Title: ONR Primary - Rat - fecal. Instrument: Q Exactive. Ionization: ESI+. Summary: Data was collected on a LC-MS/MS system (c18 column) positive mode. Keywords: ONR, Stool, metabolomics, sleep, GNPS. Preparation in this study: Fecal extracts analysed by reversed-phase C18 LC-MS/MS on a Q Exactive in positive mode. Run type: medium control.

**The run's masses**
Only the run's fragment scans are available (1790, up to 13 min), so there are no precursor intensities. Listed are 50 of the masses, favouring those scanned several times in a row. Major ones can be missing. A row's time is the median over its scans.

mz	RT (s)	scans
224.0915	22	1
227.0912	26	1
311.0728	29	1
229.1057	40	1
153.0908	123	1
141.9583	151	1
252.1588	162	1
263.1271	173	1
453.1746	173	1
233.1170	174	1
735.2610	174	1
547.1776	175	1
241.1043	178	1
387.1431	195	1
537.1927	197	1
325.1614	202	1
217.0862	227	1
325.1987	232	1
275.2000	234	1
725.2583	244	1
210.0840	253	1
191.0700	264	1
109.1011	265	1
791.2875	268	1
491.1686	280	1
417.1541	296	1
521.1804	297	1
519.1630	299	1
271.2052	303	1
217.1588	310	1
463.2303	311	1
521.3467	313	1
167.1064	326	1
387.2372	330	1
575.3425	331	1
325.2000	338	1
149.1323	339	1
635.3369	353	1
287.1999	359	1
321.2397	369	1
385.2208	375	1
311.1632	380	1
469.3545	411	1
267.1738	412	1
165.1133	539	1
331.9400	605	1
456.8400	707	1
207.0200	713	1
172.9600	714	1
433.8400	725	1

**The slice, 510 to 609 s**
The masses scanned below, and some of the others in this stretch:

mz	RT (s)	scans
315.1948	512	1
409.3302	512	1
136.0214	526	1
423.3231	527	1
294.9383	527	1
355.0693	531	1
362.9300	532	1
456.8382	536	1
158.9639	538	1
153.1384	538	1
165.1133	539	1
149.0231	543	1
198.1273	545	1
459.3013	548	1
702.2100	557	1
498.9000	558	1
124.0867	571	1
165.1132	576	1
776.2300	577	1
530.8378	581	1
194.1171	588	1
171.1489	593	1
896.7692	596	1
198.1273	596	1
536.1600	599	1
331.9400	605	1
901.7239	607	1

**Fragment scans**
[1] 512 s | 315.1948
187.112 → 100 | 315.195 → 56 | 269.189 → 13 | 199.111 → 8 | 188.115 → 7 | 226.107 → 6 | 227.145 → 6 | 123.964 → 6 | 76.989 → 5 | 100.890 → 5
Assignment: Mass differences fit CH2O2 to 269.189. Tentative composition C20H27O3+. This ion alone may not settle the call.

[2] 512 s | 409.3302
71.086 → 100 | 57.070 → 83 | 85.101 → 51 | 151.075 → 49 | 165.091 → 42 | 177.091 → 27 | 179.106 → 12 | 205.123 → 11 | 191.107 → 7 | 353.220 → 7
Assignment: Assigned ions: 177.091 C11H13O2+, 165.091 C10H13O2+, 151.075 C9H11O2+, 85.101 C6H13+, 71.086 C5H11+, 57.070 C4H9+. Tentative composition C25H45O4+.

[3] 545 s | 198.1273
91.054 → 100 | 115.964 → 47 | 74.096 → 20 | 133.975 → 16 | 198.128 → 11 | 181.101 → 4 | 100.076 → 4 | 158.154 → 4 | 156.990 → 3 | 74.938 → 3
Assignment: Fragment formulas: 181.101 C14H13+, 91.054 C7H7+. Ion formula C14H16N+; adduct and structure open. Class: Benzene and substituted derivatives.

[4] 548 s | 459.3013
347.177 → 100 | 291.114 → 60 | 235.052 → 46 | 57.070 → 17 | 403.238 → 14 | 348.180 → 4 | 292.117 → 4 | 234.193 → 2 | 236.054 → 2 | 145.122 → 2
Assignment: Fragment formulas: 347.177 C20H28O3P+, 291.114 C16H20O3P+. Likely formula C28H43O3P ([M+H]+, ion C28H44O3P+).
Ranked candidates for C28H43O3P [M+H]+:
bis(2,4-ditert-butylphenyl) hydrogen phosphite, CC(C)(C)c1ccc(OP(O)Oc2ccc(C(C)(C)C)cc2C(C)(C)C)c(C(C)(C)C)c1: 49%
bis(3,5-ditert-butylphenyl) hydrogen phosphite, CC(C)(C)c1cc(OP(O)Oc2cc(C(C)(C)C)cc(C(C)(C)C)c2)cc(C(C)(C)C)c1: 3%
bis(3,4-ditert-butylphenyl) hydrogen phosphite, CC(C)(C)c1ccc(OP(O)Oc2ccc(C(C)(C)C)c(C(C)(C)C)c2)cc1C(C)(C)C: 3%
other: 45%

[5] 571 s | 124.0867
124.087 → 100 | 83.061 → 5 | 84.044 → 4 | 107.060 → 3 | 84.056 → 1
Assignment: Peaks explained: 107.060 C6H7N2+, 84.056 C3H6N3+, 83.061 C4H7N2+. Ion formula C6H10N3+; adduct and structure open. Class: Diazines.

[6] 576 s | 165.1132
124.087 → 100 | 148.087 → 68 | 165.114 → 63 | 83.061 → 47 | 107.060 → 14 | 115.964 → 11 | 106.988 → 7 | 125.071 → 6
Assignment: Assigned product ions: 148.087 C8H10N3+, 124.087 C6H10N3+, 83.061 C4H7N2+. Ion formula C8H13N4+; adduct and structure open.

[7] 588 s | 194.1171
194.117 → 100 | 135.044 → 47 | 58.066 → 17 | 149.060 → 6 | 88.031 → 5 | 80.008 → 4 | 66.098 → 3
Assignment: Assigned product ions: 149.060 C9H9O2+, 135.044 C8H7O2+, 58.066 C3H8N+. Likely formula C11H15NO2 ([M+H]+, ion C11H16NO2+).
Ranked candidates for C11H15NO2 [M+H]+:
1,3-Benzodioxolylbutanamine, CCC(N)Cc1ccc2c(c1)OCO2: 9%
3-[[ethyl(methyl)amino]methyl]benzoic acid, CCN(C)Cc1cccc(C(=O)O)c1: 4%
CNC(C)Cc1cccc(C(=O)O)c1 (in silico): 3%
other: 84%

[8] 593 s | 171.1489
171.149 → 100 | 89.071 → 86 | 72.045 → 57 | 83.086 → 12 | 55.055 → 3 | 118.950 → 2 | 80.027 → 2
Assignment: Assigned ions: 89.071 C3H9N2O+, 72.045 C3H6NO+. Likely formula C9H18N2O ([M+H]+, ion C9H19N2O+).
Ranked candidates for C9H18N2O [M+H]+:
3-Cyclohexyl-1,1-dimethylurea, CN(C)C(=O)NC1CCCCC1: 28%
other: 72%

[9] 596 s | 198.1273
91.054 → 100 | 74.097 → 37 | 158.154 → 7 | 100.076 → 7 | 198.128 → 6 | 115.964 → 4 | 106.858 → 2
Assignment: Ion formula C14H16N+; adduct and structure open. Class: Benzene and substituted derivatives.

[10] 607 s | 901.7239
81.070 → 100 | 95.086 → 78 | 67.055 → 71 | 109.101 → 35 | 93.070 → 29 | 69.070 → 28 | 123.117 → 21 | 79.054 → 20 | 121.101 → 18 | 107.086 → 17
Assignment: Fragments: 95.086 C7H11+, 81.070 C6H9+, 67.055 C5H7+. Tentative composition C57H98NaO6+.

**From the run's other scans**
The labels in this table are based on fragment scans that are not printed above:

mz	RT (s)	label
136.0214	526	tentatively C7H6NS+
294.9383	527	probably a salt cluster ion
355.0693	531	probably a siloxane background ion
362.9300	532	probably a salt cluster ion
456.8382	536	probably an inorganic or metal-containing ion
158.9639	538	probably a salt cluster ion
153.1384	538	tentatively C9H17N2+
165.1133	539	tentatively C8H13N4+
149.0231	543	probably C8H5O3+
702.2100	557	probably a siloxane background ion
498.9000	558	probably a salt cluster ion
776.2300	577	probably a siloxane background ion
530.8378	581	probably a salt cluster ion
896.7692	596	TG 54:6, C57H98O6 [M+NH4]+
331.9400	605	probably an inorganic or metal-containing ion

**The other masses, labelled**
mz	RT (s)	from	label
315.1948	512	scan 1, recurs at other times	tentatively C20H27O3+ (perhaps background, or a peak's tail)
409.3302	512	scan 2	tentatively C25H45O4+
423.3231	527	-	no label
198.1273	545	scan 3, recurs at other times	C14H16N+ (perhaps background, or a peak's tail)
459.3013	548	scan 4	probably C28H43O3P [M+H]+
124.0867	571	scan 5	C6H10N3+
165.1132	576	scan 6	C8H13N4+
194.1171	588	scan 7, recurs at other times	probably C11H15NO2 [M+H]+ (perhaps background, or a peak's tail)
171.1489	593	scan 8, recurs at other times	probably C9H18N2O [M+H]+ (perhaps background, or a peak's tail)
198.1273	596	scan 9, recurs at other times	C14H16N+ (perhaps background, or a peak's tail)
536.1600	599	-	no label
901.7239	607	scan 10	tentatively C57H98NaO6+